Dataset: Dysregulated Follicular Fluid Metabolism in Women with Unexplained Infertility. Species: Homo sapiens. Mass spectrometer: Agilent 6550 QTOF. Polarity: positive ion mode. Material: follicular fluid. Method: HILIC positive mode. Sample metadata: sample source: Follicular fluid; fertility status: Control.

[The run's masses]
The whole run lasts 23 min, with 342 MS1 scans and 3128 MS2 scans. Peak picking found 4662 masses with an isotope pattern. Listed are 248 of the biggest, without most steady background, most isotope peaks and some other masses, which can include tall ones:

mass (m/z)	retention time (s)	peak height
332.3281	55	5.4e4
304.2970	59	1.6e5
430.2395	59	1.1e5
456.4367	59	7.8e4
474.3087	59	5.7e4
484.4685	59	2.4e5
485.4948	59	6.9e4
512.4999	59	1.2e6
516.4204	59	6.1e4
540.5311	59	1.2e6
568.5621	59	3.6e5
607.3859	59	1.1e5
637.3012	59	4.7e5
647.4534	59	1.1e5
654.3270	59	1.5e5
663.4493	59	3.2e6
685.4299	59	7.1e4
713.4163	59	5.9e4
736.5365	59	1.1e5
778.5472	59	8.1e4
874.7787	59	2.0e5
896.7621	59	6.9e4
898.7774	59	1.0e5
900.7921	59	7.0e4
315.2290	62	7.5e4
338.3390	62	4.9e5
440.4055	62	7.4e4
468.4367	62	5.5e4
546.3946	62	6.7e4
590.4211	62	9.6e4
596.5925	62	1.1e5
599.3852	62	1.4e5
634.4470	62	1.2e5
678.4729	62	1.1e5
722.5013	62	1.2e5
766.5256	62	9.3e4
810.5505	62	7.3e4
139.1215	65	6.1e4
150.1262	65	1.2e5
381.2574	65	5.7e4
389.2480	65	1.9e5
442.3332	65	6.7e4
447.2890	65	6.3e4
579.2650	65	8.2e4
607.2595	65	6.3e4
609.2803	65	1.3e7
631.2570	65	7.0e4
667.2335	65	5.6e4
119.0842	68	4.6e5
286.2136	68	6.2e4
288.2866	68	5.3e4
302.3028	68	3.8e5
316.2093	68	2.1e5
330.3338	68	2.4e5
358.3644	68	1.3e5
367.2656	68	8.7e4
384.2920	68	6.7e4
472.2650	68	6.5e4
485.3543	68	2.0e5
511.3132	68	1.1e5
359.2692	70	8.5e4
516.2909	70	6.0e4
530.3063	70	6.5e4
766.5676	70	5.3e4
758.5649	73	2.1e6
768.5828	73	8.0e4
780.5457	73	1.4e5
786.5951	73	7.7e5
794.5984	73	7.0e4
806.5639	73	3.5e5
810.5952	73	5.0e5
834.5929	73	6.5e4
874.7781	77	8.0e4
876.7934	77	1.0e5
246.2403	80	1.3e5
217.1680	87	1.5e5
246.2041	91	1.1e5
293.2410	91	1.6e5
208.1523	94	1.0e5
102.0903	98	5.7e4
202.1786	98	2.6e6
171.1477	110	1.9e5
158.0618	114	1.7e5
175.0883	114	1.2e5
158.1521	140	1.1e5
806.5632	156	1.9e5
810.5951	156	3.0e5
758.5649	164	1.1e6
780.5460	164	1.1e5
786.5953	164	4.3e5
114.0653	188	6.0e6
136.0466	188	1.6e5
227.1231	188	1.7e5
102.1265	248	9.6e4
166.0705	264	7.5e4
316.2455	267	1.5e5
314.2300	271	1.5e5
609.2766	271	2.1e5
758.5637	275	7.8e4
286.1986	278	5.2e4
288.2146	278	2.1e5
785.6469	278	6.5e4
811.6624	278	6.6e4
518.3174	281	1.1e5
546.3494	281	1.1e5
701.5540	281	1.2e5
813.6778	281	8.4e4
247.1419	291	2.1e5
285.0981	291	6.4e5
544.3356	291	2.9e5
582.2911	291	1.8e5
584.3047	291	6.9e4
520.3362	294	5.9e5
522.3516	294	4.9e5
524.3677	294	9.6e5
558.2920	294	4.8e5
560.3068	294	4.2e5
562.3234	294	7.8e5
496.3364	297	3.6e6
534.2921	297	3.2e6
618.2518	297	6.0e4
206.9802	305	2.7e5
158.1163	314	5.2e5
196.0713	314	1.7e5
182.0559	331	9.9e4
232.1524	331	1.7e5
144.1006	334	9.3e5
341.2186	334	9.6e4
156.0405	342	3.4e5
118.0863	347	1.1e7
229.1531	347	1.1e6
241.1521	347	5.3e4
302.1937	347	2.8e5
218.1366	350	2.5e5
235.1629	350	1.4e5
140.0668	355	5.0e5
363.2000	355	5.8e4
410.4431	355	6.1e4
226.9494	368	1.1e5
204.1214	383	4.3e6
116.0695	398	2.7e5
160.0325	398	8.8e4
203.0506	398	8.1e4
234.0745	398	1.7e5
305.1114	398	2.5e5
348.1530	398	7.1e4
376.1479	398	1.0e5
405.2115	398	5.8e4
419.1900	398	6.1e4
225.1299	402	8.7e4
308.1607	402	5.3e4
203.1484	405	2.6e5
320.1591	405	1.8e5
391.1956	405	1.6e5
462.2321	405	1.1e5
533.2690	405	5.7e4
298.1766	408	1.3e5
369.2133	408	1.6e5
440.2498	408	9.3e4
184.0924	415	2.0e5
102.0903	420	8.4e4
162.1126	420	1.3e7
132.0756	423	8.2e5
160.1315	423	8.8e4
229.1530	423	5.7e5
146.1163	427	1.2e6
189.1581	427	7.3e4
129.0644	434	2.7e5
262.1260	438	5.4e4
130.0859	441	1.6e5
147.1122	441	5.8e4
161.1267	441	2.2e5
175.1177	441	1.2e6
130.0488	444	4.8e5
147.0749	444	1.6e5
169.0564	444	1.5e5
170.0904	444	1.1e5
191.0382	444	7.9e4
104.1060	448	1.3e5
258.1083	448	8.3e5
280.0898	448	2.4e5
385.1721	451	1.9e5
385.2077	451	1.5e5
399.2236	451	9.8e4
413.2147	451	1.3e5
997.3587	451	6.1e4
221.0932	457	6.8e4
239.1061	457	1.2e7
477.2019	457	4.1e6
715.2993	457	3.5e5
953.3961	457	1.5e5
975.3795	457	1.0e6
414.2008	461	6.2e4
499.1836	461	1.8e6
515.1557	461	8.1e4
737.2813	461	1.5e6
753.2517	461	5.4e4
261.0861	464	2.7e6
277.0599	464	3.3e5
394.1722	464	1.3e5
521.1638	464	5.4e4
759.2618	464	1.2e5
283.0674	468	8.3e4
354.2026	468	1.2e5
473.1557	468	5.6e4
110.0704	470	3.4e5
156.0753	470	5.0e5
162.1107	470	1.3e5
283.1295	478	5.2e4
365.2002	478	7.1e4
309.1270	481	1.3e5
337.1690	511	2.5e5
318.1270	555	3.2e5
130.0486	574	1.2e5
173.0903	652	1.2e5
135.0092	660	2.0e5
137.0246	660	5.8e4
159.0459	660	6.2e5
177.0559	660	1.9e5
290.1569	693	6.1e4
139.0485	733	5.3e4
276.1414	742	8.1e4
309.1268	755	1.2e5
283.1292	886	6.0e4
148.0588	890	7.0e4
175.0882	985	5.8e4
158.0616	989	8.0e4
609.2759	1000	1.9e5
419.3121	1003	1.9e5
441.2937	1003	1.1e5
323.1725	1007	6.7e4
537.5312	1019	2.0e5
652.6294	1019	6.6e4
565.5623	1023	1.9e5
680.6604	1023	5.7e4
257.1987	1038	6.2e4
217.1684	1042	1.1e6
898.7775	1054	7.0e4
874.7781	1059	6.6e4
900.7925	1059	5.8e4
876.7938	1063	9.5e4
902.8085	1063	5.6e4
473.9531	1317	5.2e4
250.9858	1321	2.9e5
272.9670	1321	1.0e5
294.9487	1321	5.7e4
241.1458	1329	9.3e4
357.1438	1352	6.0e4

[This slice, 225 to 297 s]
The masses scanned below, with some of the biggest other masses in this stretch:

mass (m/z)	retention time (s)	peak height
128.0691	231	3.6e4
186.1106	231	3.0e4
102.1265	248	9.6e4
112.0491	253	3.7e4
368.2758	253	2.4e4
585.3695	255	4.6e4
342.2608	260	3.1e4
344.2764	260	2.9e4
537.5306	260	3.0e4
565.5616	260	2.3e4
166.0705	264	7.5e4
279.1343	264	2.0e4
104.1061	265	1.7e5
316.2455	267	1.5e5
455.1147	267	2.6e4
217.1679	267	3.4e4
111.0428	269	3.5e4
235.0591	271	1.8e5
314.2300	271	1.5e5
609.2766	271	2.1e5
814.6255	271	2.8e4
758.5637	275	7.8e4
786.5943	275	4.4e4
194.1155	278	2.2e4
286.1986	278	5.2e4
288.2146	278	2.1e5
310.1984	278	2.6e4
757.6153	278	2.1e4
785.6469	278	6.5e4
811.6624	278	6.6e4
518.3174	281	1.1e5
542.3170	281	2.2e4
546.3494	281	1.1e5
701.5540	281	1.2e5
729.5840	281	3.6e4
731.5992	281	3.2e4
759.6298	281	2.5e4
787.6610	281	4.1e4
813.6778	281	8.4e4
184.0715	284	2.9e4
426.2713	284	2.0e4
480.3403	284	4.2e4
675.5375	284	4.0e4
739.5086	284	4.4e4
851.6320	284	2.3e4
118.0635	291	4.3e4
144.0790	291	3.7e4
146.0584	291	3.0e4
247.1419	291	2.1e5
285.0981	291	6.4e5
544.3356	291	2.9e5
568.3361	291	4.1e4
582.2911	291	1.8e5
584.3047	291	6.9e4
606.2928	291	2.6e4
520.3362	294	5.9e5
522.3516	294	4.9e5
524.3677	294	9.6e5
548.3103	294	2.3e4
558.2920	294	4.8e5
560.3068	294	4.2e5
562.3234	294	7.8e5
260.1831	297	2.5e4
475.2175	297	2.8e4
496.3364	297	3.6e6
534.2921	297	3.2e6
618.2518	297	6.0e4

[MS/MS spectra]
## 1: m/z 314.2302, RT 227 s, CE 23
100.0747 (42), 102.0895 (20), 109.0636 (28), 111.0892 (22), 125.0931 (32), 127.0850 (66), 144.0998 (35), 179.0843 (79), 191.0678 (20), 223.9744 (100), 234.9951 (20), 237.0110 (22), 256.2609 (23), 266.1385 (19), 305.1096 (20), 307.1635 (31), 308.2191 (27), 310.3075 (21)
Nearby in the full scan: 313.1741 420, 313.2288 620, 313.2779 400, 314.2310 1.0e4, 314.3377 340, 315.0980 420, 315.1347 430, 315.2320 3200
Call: Ion formula probably C17H32NO4+. This scan alone may not settle the call. Some main peaks are unassigned, so the spectrum may be mixed.

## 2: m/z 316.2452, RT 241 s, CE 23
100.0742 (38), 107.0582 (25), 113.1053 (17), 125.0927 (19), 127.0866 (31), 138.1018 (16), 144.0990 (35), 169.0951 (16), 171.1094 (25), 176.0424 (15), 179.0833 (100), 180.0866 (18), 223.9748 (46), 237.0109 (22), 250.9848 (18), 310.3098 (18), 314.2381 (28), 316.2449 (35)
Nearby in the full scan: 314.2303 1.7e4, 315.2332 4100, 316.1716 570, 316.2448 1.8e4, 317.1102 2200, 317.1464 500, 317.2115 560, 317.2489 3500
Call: The ion is C17H34NO4+. This scan alone may not settle the call. Some main peaks are unassigned, so the spectrum may be mixed.

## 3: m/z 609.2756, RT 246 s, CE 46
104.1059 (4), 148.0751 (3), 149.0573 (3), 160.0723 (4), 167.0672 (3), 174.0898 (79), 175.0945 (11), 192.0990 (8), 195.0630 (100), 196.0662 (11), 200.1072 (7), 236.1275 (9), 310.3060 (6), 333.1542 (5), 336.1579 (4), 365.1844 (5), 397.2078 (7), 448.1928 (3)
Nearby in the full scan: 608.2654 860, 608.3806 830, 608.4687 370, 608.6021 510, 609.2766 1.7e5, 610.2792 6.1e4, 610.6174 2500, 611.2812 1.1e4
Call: Tentative: Reserpine (C33H40N2O9, [M+H]+), C12CC3c4[nH]c5cc(OC)ccc5c4CCN3CC1CC(OC(=O)c1cc(OC)c(OC)c(OC)c1)C(OC)C2C(=O)OC, or a close isomer. Belongs to Alkaloids and derivatives > Yohimbine alkaloids.
Peak assignments:
  148.0751 C9H10NO+
  174.0898 C11H12NO+
  195.0630 C10H11O4+
  236.1275 C13H18NO3+
  336.1579 C21H22NO3+
  365.1844 C22H25N2O3+
  397.2078 C23H29N2O4+
  448.1928 C23H30NO8+

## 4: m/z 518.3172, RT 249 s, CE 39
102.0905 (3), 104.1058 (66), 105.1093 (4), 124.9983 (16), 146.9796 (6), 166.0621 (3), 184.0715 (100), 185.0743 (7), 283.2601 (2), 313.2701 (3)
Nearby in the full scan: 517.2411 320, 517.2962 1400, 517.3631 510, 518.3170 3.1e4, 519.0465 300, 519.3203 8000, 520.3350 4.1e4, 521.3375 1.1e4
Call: Ion C26H49NO7P+, likely [M+H]+ of C26H48NO7P; structure open. Likely class: Glycerophospholipids.
Peak assignments:
  104.1058 C5H14NO+
  124.9983 C2H6O4P+
  184.0715 C5H15NO4P+

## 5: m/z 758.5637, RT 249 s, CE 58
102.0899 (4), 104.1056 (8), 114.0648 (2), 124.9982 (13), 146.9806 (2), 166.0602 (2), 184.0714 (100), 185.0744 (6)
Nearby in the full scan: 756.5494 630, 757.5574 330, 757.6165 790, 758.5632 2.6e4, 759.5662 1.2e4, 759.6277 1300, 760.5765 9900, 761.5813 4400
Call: Ion C42H81NO8P+, likely [M+H]+ of C42H80NO8P; structure open. Likely class: Glycerophospholipids.
Peak assignments:
  104.1056 C5H14NO+
  124.9982 C2H6O4P+
  184.0714 C5H15NO4P+

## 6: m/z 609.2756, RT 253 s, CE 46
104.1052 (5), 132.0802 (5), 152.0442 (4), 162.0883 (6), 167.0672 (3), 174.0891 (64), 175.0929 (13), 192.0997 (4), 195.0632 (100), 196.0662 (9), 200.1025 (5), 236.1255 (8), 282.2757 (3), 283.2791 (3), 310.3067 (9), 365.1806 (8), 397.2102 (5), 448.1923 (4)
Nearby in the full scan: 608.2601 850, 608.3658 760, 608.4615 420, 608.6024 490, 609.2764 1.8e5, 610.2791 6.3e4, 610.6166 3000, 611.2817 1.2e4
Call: Level 3: C33H40N2O9 | [M+H]+ | Reserpine or isomer | COC(=O)C1C2CC3c4[nH]c5cc(OC)ccc5c4CCN3CC2CC(OC(=O)c2cc(OC)c(OC)c(OC)c2)C1OC. (Alkaloids and derivatives > Yohimbine alkaloids).
Peak assignments:
  132.0802 C9H10N+
  174.0891 C11H12NO+
  192.0997 C11H14NO2+
  195.0632 C10H11O4+
  236.1255 C13H18NO3+
  397.2102 C23H29N2O4+
  448.1923 C23H30NO8+

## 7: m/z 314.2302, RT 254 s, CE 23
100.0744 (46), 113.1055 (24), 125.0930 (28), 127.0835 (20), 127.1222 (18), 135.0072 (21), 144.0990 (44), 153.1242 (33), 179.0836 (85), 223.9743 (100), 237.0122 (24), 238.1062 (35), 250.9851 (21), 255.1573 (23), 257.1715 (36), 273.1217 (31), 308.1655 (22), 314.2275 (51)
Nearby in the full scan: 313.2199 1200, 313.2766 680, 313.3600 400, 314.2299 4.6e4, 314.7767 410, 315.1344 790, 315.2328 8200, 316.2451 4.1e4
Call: Losses from the precursor: C3H9N to 255.1573. By mass alone: 127.1222 C7H15N2+, 113.1055 C6H13N2+.

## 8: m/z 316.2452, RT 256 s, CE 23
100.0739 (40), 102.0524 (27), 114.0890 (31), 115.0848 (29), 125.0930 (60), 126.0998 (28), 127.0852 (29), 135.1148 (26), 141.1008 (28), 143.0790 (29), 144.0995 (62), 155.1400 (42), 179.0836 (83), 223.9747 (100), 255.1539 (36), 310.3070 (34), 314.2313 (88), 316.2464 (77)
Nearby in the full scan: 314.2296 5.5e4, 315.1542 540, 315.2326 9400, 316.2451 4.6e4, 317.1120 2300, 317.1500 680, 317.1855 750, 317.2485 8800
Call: Ion formula probably C17H34NO4+. This scan alone may not settle the call. Some main peaks are unassigned, so the spectrum may be mixed.

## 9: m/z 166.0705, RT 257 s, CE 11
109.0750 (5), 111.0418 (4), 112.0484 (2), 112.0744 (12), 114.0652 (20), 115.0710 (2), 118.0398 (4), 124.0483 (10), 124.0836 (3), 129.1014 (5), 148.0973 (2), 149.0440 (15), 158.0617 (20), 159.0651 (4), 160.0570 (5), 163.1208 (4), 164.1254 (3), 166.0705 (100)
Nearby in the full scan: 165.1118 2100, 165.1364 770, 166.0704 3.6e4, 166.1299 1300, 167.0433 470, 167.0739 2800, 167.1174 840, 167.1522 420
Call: Ion formula probably C6H8N5O+. This scan alone may not settle the call.

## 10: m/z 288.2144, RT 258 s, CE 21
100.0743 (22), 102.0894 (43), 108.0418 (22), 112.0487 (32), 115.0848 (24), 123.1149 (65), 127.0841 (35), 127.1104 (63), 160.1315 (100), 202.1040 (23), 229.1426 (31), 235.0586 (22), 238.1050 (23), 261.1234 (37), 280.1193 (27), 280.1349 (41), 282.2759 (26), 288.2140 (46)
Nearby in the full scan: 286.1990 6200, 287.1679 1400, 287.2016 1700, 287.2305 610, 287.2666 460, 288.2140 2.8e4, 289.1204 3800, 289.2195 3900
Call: Ion formula probably C15H30NO4+.

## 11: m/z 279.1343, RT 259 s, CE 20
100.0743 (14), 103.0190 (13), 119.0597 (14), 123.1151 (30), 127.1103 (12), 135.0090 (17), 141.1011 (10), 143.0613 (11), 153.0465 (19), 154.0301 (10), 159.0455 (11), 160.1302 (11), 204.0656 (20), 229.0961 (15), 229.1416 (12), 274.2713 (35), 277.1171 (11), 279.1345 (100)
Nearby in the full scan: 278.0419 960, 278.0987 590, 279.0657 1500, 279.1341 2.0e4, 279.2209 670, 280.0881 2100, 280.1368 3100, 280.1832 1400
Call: By mass alone: 123.1151 C9H15+, 119.0597 C7H7N2+.

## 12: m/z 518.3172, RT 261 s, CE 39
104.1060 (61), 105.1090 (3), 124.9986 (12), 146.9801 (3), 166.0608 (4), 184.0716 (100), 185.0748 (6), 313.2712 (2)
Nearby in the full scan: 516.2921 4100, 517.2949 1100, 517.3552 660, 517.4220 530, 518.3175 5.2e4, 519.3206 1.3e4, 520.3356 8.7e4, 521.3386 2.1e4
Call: Ion C26H49NO7P+, likely [M+H]+ of C26H48NO7P; structure open. Likely class: Glycerophospholipids.
Peak assignments:
  104.1060 C5H14NO+
  124.9986 C2H6O4P+
  166.0608 C5H13NO3P+
  184.0716 C5H15NO4P+

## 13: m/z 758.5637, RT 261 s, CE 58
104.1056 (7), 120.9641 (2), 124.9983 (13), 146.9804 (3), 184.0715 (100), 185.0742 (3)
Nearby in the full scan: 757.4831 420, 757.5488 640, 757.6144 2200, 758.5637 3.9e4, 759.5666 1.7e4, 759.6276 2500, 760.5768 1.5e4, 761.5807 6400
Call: Ion C42H81NO8P+, likely [M+H]+ of C42H80NO8P; structure open. Likely class: Glycerophospholipids.
Peak assignments:
  104.1056 C5H14NO+
  124.9983 C2H6O4P+
  184.0715 C5H15NO4P+

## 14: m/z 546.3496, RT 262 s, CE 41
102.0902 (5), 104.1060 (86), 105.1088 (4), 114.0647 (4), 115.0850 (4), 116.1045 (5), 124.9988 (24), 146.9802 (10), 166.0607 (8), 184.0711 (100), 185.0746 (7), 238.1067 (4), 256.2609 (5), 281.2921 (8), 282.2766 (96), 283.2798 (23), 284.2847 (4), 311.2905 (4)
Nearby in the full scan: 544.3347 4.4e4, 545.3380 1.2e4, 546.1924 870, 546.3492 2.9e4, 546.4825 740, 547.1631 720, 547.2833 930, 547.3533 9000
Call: A weak lead: LPC 20:3, C28H52NO7P, [M+H]+. This scan alone may not settle the call.
Peak assignments:
  102.0902 C5H12NO+
  104.1060 C5H14NO+
  124.9988 C2H6O4P+
  166.0607 C5H13NO3P+
  184.0711 C5H15NO4P+
  256.2609 C16H34NO+
  282.2766 C18H36NO+
  311.2905 C20H39O2+

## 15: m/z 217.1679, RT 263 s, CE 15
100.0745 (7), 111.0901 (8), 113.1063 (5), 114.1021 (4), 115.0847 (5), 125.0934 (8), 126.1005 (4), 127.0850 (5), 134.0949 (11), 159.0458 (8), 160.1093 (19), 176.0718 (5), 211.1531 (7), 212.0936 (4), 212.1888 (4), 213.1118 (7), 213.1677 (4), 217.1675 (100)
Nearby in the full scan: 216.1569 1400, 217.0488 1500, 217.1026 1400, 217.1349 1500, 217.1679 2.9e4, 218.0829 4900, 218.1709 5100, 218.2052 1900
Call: By mass alone: 134.0949 C9H12N+, 113.1063 C6H13N2+, 111.0901 C6H11N2+.

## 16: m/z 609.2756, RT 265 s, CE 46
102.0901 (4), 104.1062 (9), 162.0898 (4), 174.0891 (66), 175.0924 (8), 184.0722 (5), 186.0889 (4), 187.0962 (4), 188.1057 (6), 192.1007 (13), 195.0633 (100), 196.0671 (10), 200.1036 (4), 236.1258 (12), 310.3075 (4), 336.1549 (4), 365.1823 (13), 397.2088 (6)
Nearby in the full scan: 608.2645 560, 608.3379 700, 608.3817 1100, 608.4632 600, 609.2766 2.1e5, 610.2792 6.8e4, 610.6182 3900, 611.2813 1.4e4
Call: Tentative: Reserpine (C33H40N2O9, [M+H]+), COC(=O)C1C2CC3c4[nH]c5cc(OC)ccc5c4CCN3CC2CC(OC(=O)c2cc(OC)c(OC)c(OC)c2)C1OC, or a close isomer. (Alkaloids and derivatives / Yohimbine alkaloids).
Peak assignments:
  174.0891 C11H12NO+
  186.0889 C12H12NO+
  188.1057 C12H14NO+
  192.1007 C11H14NO2+
  195.0633 C10H11O4+
  236.1258 C13H18NO3+
  336.1549 C21H22NO3+
  365.1823 C22H25N2O3+
  397.2088 C23H29N2O4+

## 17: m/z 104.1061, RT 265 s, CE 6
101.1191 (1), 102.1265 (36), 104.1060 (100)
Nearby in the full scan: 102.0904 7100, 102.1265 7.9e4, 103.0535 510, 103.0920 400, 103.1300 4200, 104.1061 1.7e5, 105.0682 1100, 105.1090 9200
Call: The ion is C5H14NO+. May be an in-source fragment.

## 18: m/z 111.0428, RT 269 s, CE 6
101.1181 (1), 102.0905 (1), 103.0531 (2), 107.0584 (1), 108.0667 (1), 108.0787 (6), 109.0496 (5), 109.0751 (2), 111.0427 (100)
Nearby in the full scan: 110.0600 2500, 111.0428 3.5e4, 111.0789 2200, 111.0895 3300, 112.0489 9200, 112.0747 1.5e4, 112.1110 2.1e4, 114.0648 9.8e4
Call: No confident match or formula.

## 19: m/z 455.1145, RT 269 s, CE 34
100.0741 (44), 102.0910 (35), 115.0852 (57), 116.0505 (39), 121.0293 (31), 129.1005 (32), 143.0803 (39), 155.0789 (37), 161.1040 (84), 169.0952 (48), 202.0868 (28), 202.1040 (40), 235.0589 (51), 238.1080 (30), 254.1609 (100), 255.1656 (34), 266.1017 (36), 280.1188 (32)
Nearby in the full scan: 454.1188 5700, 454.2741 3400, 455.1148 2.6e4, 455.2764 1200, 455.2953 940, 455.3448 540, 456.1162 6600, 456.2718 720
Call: By mass alone: 143.0803 C6H11N2O2+, 115.0852 C5H11N2O+, 102.0910 C5H12NO+.

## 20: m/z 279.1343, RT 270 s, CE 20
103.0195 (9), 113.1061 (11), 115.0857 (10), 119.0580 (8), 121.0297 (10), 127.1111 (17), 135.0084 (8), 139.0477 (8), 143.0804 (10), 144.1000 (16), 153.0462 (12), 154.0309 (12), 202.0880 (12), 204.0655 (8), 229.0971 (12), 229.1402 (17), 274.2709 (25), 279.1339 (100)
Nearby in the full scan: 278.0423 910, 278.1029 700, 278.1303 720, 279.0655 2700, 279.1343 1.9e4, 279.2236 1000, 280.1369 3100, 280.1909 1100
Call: By mass alone: 143.0804 C6H11N2O2+, 127.1111 C8H15O+, 115.0857 C5H11N2O+, 113.1061 C6H13N2+.

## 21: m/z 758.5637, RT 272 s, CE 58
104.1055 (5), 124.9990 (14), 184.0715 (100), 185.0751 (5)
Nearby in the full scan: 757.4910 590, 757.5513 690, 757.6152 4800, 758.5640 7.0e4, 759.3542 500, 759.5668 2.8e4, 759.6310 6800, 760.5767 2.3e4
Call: PC 34:2, C42H80NO8P, [M+H]+; phosphatidylcholine by its class-specific fragments. Only the total of carbons and double bonds is known.
Peak assignments:
  104.1055 C5H14NO+
  124.9990 C2H6O4P+
  184.0715 C5H15NO4P+

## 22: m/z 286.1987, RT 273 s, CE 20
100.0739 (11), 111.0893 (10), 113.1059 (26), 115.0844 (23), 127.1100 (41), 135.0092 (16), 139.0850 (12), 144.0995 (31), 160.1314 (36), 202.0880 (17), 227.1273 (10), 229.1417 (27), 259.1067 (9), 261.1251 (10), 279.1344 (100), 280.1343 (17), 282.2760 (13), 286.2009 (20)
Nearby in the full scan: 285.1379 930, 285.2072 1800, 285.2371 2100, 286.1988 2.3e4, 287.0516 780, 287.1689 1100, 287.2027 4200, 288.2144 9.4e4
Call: By mass alone: 113.1059 C6H13N2+.

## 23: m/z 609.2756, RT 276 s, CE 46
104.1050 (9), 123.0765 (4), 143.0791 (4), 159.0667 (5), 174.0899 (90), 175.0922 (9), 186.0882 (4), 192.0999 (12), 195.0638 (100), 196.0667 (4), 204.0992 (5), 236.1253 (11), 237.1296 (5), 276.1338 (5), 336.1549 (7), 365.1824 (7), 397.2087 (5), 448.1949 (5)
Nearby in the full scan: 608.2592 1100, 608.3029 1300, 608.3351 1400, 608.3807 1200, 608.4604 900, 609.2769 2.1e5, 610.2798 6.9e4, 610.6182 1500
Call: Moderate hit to Reserpine, COC(=O)C1C2CC3c4[nH]c5cc(OC)ccc5c4CCN3CC2CC(OC(=O)c2cc(OC)c(OC)c(OC)c2)C1OC; C33H40N2O9 as [M+H]+. The formula is firmer than the structure. Compound class: Yohimbine alkaloids.
Peak assignments:
  174.0899 C11H12NO+
  192.0999 C11H14NO2+
  195.0638 C10H11O4+
  204.0992 C12H14NO2+
  236.1253 C13H18NO3+
  336.1549 C21H22NO3+
  365.1824 C22H25N2O3+
  397.2087 C23H29N2O4+
  448.1949 C23H30NO8+

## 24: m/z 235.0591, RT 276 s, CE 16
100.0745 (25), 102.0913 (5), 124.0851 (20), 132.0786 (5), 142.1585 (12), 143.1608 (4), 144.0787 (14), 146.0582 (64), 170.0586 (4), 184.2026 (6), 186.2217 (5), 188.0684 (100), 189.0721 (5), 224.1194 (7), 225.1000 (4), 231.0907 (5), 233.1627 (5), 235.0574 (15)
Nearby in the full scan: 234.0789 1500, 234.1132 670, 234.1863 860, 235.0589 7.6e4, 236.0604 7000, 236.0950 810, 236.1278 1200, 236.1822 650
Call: By mass alone: 144.0787 C10H10N+, 124.0851 C6H10N3+.

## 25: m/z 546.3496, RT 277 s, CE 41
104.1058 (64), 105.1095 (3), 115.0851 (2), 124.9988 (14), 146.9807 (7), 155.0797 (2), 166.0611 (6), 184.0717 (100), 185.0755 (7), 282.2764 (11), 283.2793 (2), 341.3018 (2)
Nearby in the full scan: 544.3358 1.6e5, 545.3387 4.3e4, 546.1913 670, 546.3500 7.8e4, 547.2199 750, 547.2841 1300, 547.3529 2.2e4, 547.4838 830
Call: The ion is C26H54NNaO7P+. Likely class: Glycerophospholipids. Another ion of the same compound would help confirm this.
Peak assignments:
  104.1058 C5H14NO+
  146.9807 C2H5NaO4P+
  282.2764 C18H36NO+

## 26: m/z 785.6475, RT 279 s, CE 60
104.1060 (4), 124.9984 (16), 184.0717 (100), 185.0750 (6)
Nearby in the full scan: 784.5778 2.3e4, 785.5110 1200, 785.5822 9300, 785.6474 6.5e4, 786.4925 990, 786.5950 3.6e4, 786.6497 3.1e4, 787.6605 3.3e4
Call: Level 3: SM 40:2;O2 | C45H89N2O6P | [M+H]+.
Peak assignments:
  104.1060 C5H14NO+
  124.9984 C2H6O4P+
  184.0717 C5H15NO4P+

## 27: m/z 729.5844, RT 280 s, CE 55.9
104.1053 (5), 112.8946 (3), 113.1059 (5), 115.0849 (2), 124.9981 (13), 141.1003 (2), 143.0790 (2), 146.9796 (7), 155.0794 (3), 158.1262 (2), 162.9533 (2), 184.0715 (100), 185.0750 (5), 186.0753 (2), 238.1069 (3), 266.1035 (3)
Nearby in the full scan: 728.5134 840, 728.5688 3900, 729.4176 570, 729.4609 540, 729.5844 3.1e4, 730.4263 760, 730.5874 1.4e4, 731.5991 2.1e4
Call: Ion C41H82N2O6P+, likely [M+H]+ of C41H81N2O6P; structure open. Likely class: Sphingolipids.
Peak assignments:
  104.1053 C5H14NO+
  113.1059 C6H13N2+
  184.0715 C5H15NO4P+

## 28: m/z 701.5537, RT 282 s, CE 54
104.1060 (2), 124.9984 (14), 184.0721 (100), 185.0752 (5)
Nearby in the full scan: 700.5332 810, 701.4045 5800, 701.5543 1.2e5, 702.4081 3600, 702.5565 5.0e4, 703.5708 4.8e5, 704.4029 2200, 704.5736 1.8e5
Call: Level 3: SM 34:2;O2 | C39H77N2O6P | [M+H]+.
Peak assignments:
  124.9984 C2H6O4P+
  184.0721 C5H15NO4P+

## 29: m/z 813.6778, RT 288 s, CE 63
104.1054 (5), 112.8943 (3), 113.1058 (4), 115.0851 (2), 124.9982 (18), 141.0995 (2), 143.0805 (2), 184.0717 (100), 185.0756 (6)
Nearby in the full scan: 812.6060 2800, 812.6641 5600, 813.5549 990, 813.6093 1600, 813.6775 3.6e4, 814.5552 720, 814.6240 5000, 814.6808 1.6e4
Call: Fragments are those of a sphingomyelin. Mass fits SM 42:2;O2, C47H93N2O6P, as [M+H]+.
Peak assignments:
  104.1054 C5H14NO+
  124.9982 C2H6O4P+
  184.0717 C5H15NO4P+

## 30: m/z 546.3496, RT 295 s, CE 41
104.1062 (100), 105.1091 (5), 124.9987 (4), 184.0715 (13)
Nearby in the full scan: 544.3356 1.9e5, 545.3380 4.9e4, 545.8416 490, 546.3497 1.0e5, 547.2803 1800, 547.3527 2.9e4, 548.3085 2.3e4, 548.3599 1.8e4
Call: A weak lead: LPC 18:0 or its isomer PC O-18:0, C26H54NO7P, [M+Na]+.
Peak assignments:
  104.1062 C5H14NO+

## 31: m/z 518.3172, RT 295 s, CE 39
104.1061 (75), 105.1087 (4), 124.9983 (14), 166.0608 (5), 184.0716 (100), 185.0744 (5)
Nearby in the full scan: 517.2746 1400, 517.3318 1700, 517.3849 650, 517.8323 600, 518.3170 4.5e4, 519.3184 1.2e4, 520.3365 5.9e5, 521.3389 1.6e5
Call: Ion C26H49NO7P+, likely [M+H]+ of C26H48NO7P; structure open. Likely class: Glycerophospholipids.
Peak assignments:
  104.1061 C5H14NO+
  124.9983 C2H6O4P+
  166.0608 C5H13NO3P+
  184.0716 C5H15NO4P+

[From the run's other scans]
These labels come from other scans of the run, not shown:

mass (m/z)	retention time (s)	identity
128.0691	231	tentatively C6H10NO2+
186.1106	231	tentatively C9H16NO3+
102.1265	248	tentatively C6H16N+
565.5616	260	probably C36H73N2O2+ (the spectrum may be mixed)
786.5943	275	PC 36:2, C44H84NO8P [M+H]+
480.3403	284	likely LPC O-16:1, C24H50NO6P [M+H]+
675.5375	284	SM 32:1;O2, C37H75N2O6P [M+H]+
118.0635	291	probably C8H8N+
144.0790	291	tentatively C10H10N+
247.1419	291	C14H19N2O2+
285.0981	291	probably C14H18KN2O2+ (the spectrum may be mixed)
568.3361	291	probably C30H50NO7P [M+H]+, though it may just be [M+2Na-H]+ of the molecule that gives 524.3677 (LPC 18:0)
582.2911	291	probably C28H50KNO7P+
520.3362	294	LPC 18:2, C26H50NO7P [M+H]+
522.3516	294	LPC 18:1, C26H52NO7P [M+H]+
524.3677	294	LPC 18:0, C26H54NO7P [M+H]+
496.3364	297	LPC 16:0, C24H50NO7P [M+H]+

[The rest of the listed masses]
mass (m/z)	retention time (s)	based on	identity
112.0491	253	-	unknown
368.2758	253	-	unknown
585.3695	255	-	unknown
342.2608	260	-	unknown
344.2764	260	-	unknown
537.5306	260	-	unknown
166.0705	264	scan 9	tentatively C6H8N5O+
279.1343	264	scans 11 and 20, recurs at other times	unknown (perhaps background, or a peak's tail)
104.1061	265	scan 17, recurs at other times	probably C5H14NO+ (perhaps background, or a peak's tail)
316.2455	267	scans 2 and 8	probably C17H34NO4+ (the spectrum may be mixed)
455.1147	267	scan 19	unknown
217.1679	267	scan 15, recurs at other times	unknown (perhaps background, or a peak's tail)
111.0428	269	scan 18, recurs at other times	unknown (perhaps background, or a peak's tail)
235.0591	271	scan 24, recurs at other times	unknown (perhaps background, or a peak's tail)
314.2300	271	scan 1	tentatively C17H32NO4+ (the spectrum may be mixed)
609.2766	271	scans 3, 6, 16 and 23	tentatively Reserpine or an isomer, C33H40N2O9 [M+H]+, often an added standard
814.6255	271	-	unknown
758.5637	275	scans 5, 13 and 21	PC 34:2, C42H80NO8P [M+H]+
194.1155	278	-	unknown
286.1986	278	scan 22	unknown
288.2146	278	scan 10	tentatively C15H30NO4+
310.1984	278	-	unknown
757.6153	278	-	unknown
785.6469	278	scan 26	SM 40:2;O2, C45H89N2O6P [M+H]+
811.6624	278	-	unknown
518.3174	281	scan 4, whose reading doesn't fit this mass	unknown
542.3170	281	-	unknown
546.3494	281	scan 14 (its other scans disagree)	tentatively LPC 20:3, C28H52NO7P [M+H]+
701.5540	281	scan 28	SM 34:2;O2, C39H77N2O6P [M+H]+
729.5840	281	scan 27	probably C41H81N2O6P [M+H]+
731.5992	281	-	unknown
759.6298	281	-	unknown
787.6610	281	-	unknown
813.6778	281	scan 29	SM 42:2;O2, C47H93N2O6P [M+H]+
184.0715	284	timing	probably an in-source fragment of the molecule that gives 701.5540 (SM 34:2;O2)
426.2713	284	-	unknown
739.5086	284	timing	probably [M+K]+ of the molecule that gives 701.5540 (SM 34:2;O2)
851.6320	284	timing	probably [M+K]+ of the molecule that gives 813.6778 (SM 42:2;O2)
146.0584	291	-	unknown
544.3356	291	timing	probably [M+Na]+ of the molecule that gives 522.3516 (LPC 18:1)
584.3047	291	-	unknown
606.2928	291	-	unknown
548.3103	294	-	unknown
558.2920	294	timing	probably [M+K]+ of the molecule that gives 520.3362 (LPC 18:2)
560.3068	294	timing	probably [M+K]+ of the molecule that gives 522.3516 (LPC 18:1)
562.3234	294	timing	probably [M+K]+ of the molecule that gives 524.3677 (LPC 18:0)
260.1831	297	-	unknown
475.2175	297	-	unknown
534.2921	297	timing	probably [M+K]+ of the molecule that gives 496.3364 (LPC 16:0)
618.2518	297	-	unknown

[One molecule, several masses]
- At 281 s, 3 masses probably come from one molecule, SM 34:2;O2 (C39H77N2O6P): 701.5540 [M+H]+, 739.5086 [M+K]+ and 184.0715 fragment.
- At 281 s, 2 masses probably come from one molecule, SM 42:2;O2 (C47H93N2O6P): 813.6778 [M+H]+ and 851.6320 [M+K]+.
- At 294 s, 2 masses probably come from one molecule, LPC 18:0 (C26H54NO7P): 524.3677 [M+H]+ and 562.3234 [M+K]+.
- At 294 s, 2 masses probably come from one molecule, LPC 18:2 (C26H50NO7P): 520.3362 [M+H]+ and 558.2920 [M+K]+.
- At 294 s, 3 masses probably come from one molecule, LPC 18:1 (C26H52NO7P): 522.3516 [M+H]+, 544.3356 [M+Na]+ and 560.3068 [M+K]+.
- At 297 s, 2 masses probably come from one molecule, LPC 16:0 (C24H50NO7P): 496.3364 [M+H]+ and 534.2921 [M+K]+.